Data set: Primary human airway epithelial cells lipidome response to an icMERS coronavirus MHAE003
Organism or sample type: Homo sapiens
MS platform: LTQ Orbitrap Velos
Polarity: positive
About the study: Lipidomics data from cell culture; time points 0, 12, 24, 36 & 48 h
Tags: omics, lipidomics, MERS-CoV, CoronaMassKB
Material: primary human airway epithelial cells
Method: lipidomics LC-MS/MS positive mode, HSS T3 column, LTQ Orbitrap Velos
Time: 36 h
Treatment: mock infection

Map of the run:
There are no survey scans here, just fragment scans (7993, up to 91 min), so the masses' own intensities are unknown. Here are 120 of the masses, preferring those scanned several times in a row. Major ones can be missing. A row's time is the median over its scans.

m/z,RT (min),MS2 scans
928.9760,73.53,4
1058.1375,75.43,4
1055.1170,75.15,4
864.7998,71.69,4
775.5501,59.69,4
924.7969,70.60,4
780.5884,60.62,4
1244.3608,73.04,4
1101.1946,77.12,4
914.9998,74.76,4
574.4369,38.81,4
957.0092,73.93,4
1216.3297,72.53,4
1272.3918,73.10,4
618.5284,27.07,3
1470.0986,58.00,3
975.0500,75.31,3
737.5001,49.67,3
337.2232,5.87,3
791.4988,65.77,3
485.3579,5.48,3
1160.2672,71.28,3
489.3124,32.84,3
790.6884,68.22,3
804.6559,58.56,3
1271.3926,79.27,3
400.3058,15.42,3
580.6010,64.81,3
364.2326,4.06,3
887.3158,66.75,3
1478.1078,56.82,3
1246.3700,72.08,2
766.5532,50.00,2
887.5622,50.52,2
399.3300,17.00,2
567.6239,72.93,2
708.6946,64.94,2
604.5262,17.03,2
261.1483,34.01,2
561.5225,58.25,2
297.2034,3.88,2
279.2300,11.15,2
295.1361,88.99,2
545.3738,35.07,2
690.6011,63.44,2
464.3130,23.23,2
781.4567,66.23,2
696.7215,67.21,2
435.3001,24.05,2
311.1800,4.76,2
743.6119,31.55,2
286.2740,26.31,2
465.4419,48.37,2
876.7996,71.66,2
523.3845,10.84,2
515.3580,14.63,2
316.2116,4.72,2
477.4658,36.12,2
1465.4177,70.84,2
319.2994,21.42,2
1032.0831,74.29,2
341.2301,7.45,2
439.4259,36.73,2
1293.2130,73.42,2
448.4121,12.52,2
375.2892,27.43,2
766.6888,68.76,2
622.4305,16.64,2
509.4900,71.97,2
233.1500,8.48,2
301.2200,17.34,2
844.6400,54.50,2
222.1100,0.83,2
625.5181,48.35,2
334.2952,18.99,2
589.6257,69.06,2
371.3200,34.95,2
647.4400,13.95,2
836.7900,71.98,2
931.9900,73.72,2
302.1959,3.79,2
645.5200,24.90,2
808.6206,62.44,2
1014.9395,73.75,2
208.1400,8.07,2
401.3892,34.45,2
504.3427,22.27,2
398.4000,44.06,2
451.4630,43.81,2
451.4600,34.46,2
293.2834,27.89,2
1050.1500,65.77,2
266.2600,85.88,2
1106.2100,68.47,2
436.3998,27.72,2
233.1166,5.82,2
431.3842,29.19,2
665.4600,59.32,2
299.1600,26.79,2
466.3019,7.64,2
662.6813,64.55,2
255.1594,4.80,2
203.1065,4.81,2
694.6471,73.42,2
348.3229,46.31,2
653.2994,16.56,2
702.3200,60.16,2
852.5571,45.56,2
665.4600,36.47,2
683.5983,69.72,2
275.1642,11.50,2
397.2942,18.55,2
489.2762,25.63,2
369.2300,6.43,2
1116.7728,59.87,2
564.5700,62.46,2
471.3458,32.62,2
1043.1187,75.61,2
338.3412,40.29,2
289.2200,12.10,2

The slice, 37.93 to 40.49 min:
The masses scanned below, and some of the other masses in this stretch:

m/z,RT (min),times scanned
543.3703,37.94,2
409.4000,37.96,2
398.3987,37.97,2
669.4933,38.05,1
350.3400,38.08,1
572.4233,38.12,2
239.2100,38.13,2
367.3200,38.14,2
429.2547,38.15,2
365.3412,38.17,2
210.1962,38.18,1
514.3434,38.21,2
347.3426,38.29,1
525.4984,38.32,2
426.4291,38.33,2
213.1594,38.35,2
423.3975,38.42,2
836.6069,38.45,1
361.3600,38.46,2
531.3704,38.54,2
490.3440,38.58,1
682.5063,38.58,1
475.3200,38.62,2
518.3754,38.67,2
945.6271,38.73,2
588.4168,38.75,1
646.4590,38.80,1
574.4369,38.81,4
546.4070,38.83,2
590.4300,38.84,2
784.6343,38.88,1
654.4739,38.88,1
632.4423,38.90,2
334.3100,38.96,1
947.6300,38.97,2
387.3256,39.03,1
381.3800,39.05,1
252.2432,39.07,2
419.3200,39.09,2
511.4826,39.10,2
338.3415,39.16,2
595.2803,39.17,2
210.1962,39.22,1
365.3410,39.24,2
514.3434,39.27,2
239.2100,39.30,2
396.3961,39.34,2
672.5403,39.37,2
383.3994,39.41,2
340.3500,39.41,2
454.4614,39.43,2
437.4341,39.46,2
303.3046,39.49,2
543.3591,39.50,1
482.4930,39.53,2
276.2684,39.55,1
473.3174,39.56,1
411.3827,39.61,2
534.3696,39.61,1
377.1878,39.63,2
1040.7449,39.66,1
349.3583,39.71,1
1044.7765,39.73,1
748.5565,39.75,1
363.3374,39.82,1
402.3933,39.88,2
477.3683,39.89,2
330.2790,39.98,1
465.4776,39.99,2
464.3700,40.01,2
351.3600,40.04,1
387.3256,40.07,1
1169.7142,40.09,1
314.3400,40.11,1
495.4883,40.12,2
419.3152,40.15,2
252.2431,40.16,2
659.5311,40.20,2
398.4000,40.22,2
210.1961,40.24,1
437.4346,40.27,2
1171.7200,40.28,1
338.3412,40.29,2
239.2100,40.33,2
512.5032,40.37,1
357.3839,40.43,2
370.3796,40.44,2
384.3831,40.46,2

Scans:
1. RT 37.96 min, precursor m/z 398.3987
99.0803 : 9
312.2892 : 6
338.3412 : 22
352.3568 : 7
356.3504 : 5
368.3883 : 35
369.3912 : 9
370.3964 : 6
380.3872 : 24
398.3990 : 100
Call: Tentative composition C25H52NO2+.
Assigned peaks:
398.3990 C25H52NO2+ precursor
380.3872 C25H50NO+ (H2O lost)
368.3883 C24H50NO+ (CH2O lost)
356.3504 C22H46NO2+ (C3H6 lost)
352.3568 C23H46NO+ (C2H6O lost)
338.3412 C22H44NO+ (C3H8O lost)
312.2892 C19H38NO2+ (C6H14 lost)
99.0803 C6H11O+

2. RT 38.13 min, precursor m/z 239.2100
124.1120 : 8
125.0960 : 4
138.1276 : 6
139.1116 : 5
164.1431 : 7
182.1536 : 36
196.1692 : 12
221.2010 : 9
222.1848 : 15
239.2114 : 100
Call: Likely formula C14H26N2O ([M+H]+, ion C14H27N2O+).
Assigned peaks:
239.2114 C14H27N2O+ precursor
222.1848 C14H24NO+ (NH3 lost)
221.2010 C14H25N2+ (H2O lost)
196.1692 C12H22NO+ (C2H5N lost)
182.1536 C11H20NO+ (C3H7N lost)
164.1431 C11H18N+ (C3H9NO lost)
139.1116 C9H15O+
138.1276 C9H16N+
125.0960 C8H13O+
124.1120 C8H14N+

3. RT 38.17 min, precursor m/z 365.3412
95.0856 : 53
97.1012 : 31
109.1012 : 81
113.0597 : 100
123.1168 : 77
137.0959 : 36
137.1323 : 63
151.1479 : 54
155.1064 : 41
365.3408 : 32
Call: Ion formula C24H45O2+; adduct and structure open.
Assigned peaks:
365.3408 C24H45O2+ precursor
155.1064 C9H15O2+
151.1479 C11H19+
137.1323 C10H17+
137.0959 C9H13O+
123.1168 C9H15+
113.0597 C6H9O2+
109.1012 C8H13+
97.1012 C7H13+
95.0856 C7H11+

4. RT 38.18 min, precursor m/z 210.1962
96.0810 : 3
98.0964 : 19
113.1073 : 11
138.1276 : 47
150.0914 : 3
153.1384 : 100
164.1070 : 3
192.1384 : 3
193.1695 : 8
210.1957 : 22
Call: Likely formula C12H23N3 ([M+H]+, ion C12H24N3+).
Assigned peaks:
210.1957 C12H24N3+ precursor
193.1695 C12H21N2+ (NH3 lost)
153.1384 C9H17N2+ (C3H7N lost)
138.1276 C9H16N+ (C3H8N2 lost)
113.1073 C6H13N2+ (C6H11N lost)
98.0964 C6H12N+

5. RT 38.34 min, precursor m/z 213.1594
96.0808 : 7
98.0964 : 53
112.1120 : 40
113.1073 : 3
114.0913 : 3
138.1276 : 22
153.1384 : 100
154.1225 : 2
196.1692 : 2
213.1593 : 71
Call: Likely formula C11H20N2O2 ([M+H]+, ion C11H21N2O2+).
Assigned peaks:
213.1593 C11H21N2O2+ precursor
153.1384 C9H17N2+ (C2H4O2 lost)
138.1276 C9H16N+ (C2H5NO2 lost)
112.1120 C7H14N+
98.0964 C6H12N+
96.0808 C6H10N+

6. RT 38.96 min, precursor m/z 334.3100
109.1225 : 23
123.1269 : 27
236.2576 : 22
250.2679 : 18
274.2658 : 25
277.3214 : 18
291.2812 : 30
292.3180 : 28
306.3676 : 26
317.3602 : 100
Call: Tentative composition C22H40NO+. Much of the strong signal is not assigned to this ion.

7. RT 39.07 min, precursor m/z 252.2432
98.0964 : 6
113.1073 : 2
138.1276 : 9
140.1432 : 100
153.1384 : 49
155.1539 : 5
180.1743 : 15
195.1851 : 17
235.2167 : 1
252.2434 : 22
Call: Likely formula C15H29N3 ([M+H]+, ion C15H30N3+).
Assigned peaks:
252.2434 C15H30N3+ precursor
195.1851 C12H23N2+ (C3H7N lost)
180.1743 C12H22N+ (C3H8N2 lost)
155.1539 C9H19N2+ (C6H11N lost)
153.1384 C9H17N2+ (C6H13N lost)
140.1432 C9H18N+
138.1276 C9H16N+
98.0964 C6H12N+

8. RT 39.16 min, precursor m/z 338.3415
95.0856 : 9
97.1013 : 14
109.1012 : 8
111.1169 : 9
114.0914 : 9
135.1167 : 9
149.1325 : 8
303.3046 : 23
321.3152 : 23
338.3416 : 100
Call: Lipid FA 22:1 amide (C22H43NO, [M+H]+), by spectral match.
Assigned peaks:
338.3416 C22H44NO+ precursor
321.3152 C22H41O+ (NH3 lost)
303.3046 C22H39+ (H2O + NH3 lost)
149.1325 C11H17+
135.1167 C10H15+
114.0914 C6H12NO+
111.1169 C8H15+
109.1012 C8H13+
97.1013 C7H13+

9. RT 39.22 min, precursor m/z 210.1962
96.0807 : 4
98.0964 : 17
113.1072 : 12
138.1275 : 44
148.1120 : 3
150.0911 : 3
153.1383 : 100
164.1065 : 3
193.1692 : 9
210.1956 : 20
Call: Likely formula C12H23N3 ([M+H]+, ion C12H24N3+).
Assigned peaks:
210.1956 C12H24N3+ precursor
193.1692 C12H21N2+ (NH3 lost)
153.1383 C9H17N2+ (C3H7N lost)
138.1275 C9H16N+ (C3H8N2 lost)
113.1072 C6H13N2+ (C6H11N lost)
98.0964 C6H12N+
96.0807 C6H10N+

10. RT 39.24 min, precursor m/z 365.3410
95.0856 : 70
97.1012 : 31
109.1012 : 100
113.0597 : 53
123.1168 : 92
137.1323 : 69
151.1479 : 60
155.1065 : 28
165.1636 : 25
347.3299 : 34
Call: Ion formula C24H45O2+; adduct and structure open.
Assigned peaks:
347.3299 C24H43O+ (H2O lost)
165.1636 C12H21+
155.1065 C9H15O2+
151.1479 C11H19+
137.1323 C10H17+
123.1168 C9H15+
113.0597 C6H9O2+
109.1012 C8H13+
97.1012 C7H13+
95.0856 C7H11+

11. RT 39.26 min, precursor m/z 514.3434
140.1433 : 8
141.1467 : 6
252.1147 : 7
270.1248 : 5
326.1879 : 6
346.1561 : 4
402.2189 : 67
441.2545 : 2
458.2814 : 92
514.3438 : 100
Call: Neutral losses: C4H8 to 458.2814. Low-mass fragments fit 140.1433 C9H18N+.

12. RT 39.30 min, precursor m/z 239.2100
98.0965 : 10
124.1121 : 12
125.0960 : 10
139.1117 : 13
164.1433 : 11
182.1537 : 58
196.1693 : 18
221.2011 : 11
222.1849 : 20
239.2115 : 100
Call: Ion formula C14H27N2O+; adduct and structure open.
Assigned peaks:
239.2115 C14H27N2O+ precursor
222.1849 C14H24NO+ (NH3 lost)
221.2011 C14H25N2+ (H2O lost)
196.1693 C12H22NO+ (C2H5N lost)
182.1537 C11H20NO+ (C3H7N lost)
164.1433 C11H18N+ (C3H9NO lost)
139.1117 C9H15O+
125.0960 C8H13O+
124.1121 C8H14N+
98.0965 C6H12N+

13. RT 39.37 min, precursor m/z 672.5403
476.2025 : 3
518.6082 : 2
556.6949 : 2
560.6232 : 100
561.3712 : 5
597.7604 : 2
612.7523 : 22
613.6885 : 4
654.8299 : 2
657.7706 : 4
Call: Reads as inorganic or metal-containing ion. This scan alone may not settle the call.

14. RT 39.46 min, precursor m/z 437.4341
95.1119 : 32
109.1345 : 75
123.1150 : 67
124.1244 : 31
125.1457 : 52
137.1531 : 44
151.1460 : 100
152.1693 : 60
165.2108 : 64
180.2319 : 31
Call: Ion formula C29H57O2+; adduct and structure open. This scan alone may not settle the call. Much of the strong signal is not assigned to this ion.

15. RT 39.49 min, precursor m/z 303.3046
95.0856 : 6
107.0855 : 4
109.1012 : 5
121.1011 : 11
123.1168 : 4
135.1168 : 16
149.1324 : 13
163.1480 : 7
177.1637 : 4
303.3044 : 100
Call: Ion formula C22H39+; adduct and structure open.
Candidates for C22H38 [M+H]+, with the chance of each:
CCC=CCC=CCC=CCC=CCCCCCCCCC (in silico) (0.11)
other (0.89)
Assigned peaks:
303.3044 C22H39+ precursor
177.1637 C13H21+
163.1480 C12H19+
149.1324 C11H17+
135.1168 C10H15+
123.1168 C9H15+
121.1011 C9H13+
109.1012 C8H13+
107.0855 C8H11+
95.0856 C7H11+

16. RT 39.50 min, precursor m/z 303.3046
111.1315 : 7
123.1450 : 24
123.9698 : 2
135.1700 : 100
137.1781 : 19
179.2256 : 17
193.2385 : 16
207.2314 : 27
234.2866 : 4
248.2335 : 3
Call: Ion formula C22H39+; adduct and structure open. This scan alone may not settle the call. Much of the strong signal is not assigned to this ion.

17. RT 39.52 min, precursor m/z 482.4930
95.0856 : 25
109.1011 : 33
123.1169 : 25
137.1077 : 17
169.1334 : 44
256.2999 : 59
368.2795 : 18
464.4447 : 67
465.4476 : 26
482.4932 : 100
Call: Low-mass fragments fit 137.1077 C8H13N2+, 123.1169 C9H15+, 109.1011 C8H13+, 95.0856 C7H11+.

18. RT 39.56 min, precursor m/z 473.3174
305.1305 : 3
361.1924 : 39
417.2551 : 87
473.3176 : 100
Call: Likely formula C29H45O3P ([M+H]+, ion C29H46O3P+).
Assigned peaks:
473.3176 C29H46O3P+ precursor
417.2551 C25H38O3P+ (C4H8 lost)
361.1924 C21H30O3P+

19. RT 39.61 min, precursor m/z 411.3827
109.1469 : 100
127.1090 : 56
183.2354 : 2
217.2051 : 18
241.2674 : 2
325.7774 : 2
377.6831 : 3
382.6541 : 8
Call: Tentative composition C26H51O3+. This scan alone may not settle the call. Much of the strong signal is not assigned to this ion.

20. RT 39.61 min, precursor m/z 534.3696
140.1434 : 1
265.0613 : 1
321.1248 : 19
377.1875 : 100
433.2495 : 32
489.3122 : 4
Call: Tentative formulas, best first: C31H53NO4P+, score 0.24.

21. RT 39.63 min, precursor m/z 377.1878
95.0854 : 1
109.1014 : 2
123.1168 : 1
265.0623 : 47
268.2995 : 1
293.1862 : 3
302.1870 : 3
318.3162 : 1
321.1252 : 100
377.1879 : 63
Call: Tentative composition C21H30O4P+.
Candidates for C21H29O4P [M+H]+, with the chance of each:
bis(4-tert-butylphenyl) methyl phosphate, COP(=O)(Oc1ccc(C(C)(C)C)cc1)Oc1ccc(C(C)(C)C)cc1 (0.13)
bis(2-tert-butylphenyl) methyl phosphate, COP(=O)(Oc1ccccc1C(C)(C)C)Oc1ccccc1C(C)(C)C (0.04)
other (0.83)
Assigned peaks:
377.1879 C21H30O4P+ precursor
321.1252 C17H22O4P+ (C4H8 lost)
265.0623 C13H14O4P+

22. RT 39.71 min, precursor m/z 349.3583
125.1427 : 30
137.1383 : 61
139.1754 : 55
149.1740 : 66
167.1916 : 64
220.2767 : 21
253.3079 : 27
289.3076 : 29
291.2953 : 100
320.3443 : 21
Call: Tentative composition C23H45N2+. This scan alone may not settle the call. Much of the strong signal is not assigned to this ion.

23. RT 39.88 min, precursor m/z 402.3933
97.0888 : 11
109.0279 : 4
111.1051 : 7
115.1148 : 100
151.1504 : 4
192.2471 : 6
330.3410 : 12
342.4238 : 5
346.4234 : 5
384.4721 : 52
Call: Tentative composition C24H52NO3+. This scan alone may not settle the call. Much of the strong signal is not assigned to this ion.

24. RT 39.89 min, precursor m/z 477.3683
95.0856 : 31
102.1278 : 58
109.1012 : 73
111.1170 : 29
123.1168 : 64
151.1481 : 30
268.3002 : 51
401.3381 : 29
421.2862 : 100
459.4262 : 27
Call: Low-mass fragments fit 151.1481 C11H19+, 123.1168 C9H15+, 111.1170 C8H15+, 109.1012 C8H13+, 102.1278 C6H16N+, 95.0856 C7H11+.

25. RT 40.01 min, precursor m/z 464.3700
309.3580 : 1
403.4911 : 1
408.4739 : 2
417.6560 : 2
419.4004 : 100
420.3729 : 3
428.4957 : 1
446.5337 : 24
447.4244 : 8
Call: Tentative composition C28H50NO4+. This scan alone may not settle the call. Much of the strong signal is not assigned to this ion.

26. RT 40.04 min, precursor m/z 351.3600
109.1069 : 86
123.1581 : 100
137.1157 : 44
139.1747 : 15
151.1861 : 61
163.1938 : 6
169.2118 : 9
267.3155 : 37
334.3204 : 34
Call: Tentative composition C24H47O+. This scan alone may not settle the call. Much of the strong signal is not assigned to this ion.

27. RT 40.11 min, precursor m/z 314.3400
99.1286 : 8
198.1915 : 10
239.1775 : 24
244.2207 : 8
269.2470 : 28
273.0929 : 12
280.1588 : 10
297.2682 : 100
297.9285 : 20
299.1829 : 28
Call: Tentative composition C20H44NO+. This scan alone may not settle the call. Much of the strong signal is not assigned to this ion.

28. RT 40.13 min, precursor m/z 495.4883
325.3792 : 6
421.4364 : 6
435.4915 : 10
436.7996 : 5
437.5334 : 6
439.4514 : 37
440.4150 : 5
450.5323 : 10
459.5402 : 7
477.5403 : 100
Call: Tentative composition C31H63N2O2+. This scan alone may not settle the call.

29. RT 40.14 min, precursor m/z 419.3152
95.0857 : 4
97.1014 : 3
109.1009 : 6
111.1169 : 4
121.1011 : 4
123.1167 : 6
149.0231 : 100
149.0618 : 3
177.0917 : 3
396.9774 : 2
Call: Likely formula C26H42O4 ([M+H]+, ion C26H43O4+). Class: Benzene and substituted derivatives.
Assigned peaks:
149.0231 C8H5O3+
123.1167 C9H15+
121.1011 C9H13+
111.1169 C8H15+
109.1009 C8H13+

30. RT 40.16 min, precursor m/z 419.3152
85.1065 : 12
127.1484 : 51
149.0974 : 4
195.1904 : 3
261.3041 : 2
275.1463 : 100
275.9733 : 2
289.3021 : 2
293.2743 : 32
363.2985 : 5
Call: Ion formula C26H43O4+; adduct and structure open. This scan alone may not settle the call. Much of the strong signal is not assigned to this ion.

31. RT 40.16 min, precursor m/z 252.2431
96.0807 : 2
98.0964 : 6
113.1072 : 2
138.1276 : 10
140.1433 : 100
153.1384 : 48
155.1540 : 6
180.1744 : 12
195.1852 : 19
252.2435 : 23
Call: Likely formula C15H29N3 ([M+H]+, ion C15H30N3+).
Assigned peaks:
252.2435 C15H30N3+ precursor
195.1852 C12H23N2+ (C3H7N lost)
180.1744 C12H22N+ (C3H8N2 lost)
155.1540 C9H19N2+ (C6H11N lost)
153.1384 C9H17N2+ (C6H13N lost)
140.1433 C9H18N+
138.1276 C9H16N+
98.0964 C6H12N+

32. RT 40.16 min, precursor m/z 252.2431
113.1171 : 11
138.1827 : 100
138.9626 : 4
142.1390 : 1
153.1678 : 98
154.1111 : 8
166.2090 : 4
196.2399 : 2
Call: Ion formula C15H30N3+; adduct and structure open. This scan alone may not settle the call. Much of the strong signal is not assigned to this ion.

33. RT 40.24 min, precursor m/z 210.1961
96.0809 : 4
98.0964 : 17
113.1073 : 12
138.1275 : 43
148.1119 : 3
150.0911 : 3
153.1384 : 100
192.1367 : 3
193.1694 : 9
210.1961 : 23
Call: Likely formula C12H23N3 ([M+H]+, ion C12H24N3+).
Assigned peaks:
210.1961 C12H24N3+ precursor
193.1694 C12H21N2+ (NH3 lost)
153.1384 C9H17N2+ (C3H7N lost)
138.1275 C9H16N+ (C3H8N2 lost)
113.1073 C6H13N2+ (C6H11N lost)
98.0964 C6H12N+

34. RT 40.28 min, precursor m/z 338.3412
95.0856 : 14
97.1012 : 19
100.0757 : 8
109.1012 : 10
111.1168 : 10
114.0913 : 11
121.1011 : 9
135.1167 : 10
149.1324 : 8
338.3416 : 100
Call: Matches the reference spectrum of FA 22:1 amide: C22H43NO, ion [M+H]+. The chain is known only by its carbons and double bonds.
Assigned peaks:
338.3416 C22H44NO+ precursor
149.1324 C11H17+
135.1167 C10H15+
121.1011 C9H13+
114.0913 C6H12NO+
111.1168 C8H15+
109.1012 C8H13+
100.0757 C5H10NO+
97.1012 C7H13+
95.0856 C7H11+

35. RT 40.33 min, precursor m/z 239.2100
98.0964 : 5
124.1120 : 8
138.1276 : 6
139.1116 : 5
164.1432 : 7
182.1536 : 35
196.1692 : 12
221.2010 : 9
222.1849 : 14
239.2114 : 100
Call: Likely formula C14H26N2O ([M+H]+, ion C14H27N2O+).
Assigned peaks:
239.2114 C14H27N2O+ precursor
222.1849 C14H24NO+ (NH3 lost)
221.2010 C14H25N2+ (H2O lost)
196.1692 C12H22NO+ (C2H5N lost)
182.1536 C11H20NO+ (C3H7N lost)
164.1432 C11H18N+ (C3H9NO lost)
139.1116 C9H15O+
138.1276 C9H16N+
124.1120 C8H14N+
98.0964 C6H12N+

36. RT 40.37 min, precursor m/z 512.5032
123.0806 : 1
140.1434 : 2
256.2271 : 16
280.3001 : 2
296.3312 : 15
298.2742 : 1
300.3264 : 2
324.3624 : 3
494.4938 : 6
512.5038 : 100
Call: Likely formula C32H65NO3 ([M+H]+, ion C32H66NO3+).
Assigned peaks:
512.5038 C32H66NO3+ precursor
494.4938 C32H64NO2+ (H2O lost)
324.3624 C22H46N+
300.3264 C19H42NO+
298.2742 C18H36NO2+
296.3312 C20H42N+
280.3001 C19H38N+
256.2271 C15H30NO2+
140.1434 C9H18N+
123.0806 C8H11O+

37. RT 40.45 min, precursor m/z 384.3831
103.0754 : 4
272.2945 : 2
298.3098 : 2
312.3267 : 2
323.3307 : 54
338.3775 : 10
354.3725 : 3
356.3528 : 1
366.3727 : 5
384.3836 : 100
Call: Likely formula C24H49NO2 ([M+H]+, ion C24H50NO2+).
Candidates for C24H49NO2 [M+H]+, with the chance of each:
NAE 22:0, CCCCCCCCCCCCCCCCCCCCCC(=O)NCCO (0.29)
other (0.71)
Assigned peaks:
384.3836 C24H50NO2+ precursor
366.3727 C24H48NO+ (H2O lost)
354.3725 C23H48NO+ (CH2O lost)
338.3775 C23H48N+ (CH2O2 lost)
323.3307 C22H43O+ (C2H7NO lost)
298.3098 C19H40NO+ (C5H10O lost)
103.0754 C5H11O2+

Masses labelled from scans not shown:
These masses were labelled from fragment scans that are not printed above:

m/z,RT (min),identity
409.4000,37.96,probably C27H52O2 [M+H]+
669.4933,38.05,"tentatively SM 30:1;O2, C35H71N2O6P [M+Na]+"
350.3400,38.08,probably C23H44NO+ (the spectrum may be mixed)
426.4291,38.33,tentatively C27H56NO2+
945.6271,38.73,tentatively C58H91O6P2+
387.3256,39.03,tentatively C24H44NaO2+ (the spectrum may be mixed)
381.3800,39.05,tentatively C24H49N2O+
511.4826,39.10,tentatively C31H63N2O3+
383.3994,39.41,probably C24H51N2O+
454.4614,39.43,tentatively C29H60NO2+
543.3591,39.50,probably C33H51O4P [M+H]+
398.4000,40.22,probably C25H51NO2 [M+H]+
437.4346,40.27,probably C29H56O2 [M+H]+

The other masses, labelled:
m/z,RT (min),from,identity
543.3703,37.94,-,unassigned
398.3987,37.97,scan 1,tentatively C25H52NO2+
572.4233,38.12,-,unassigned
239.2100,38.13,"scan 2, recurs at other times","probably C14H26N2O [M+H]+ (perhaps background, or a peak's tail)"
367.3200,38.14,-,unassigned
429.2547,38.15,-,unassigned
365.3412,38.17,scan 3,C24H45O2+
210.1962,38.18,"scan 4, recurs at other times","probably C12H23N3 [M+H]+ (perhaps background, or a peak's tail)"
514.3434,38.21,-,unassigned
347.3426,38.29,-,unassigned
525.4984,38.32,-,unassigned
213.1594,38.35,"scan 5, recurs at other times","probably C11H20N2O2 [M+H]+ (perhaps background, or a peak's tail)"
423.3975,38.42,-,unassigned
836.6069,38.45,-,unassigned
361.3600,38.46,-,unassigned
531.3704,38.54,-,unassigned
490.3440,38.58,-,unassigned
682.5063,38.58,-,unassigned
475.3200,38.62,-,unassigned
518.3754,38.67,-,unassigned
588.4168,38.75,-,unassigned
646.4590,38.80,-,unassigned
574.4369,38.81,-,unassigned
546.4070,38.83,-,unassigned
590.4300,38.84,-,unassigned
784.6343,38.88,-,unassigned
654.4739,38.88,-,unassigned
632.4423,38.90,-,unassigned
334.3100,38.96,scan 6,tentatively C22H40NO+ (the spectrum may be mixed)
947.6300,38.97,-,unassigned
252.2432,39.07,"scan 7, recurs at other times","probably C15H29N3 [M+H]+ (perhaps background, or a peak's tail)"
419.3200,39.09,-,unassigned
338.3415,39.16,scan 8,"putatively FA 22:1 amide, C22H43NO [M+H]+, usually a lab contaminant"
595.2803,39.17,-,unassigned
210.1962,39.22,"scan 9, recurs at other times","probably C12H23N3 [M+H]+ (perhaps background, or a peak's tail)"
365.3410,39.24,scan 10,C24H45O2+
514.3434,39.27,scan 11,unassigned
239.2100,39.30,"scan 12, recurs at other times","C14H27N2O+ (perhaps background, or a peak's tail)"
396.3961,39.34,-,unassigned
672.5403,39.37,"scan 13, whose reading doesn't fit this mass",unassigned
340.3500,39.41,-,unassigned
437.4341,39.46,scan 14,probably C29H57O2+ (the spectrum may be mixed)
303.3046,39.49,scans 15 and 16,C22H39+
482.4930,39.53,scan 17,unassigned
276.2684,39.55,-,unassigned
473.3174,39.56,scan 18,probably C29H45O3P [M+H]+
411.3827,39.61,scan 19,tentatively C26H51O3+ (the spectrum may be mixed)
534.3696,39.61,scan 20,unassigned
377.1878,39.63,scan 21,tentatively C21H30O4P+
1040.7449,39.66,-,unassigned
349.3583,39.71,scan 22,tentatively C23H45N2+ (the spectrum may be mixed)
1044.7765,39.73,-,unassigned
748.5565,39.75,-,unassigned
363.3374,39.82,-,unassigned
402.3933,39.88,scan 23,tentatively C24H52NO3+ (the spectrum may be mixed)
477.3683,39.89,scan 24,unassigned
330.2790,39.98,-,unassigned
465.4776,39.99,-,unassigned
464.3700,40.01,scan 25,tentatively C28H50NO4+ (the spectrum may be mixed)
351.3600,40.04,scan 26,tentatively C24H47O+ (the spectrum may be mixed)
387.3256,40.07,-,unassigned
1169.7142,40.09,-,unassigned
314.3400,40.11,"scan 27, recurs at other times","tentatively C20H44NO+ (the spectrum may be mixed) (perhaps background, or a peak's tail)"
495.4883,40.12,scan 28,tentatively C31H63N2O2+
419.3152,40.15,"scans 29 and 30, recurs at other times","probably C26H42O4 [M+H]+ (perhaps background, or a peak's tail)"
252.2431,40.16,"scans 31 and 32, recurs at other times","probably C15H29N3 [M+H]+ (perhaps background, or a peak's tail)"
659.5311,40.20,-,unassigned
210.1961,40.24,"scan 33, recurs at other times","probably C12H23N3 [M+H]+ (perhaps background, or a peak's tail)"
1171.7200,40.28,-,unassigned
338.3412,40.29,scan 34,"putatively FA 22:1 amide, C22H43NO [M+H]+, usually a lab contaminant"
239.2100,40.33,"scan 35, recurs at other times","probably C14H26N2O [M+H]+ (perhaps background, or a peak's tail)"
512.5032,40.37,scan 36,probably C32H65NO3 [M+H]+
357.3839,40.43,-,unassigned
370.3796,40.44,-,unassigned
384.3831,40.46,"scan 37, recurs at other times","probably C24H49NO2 [M+H]+ (perhaps background, or a peak's tail)"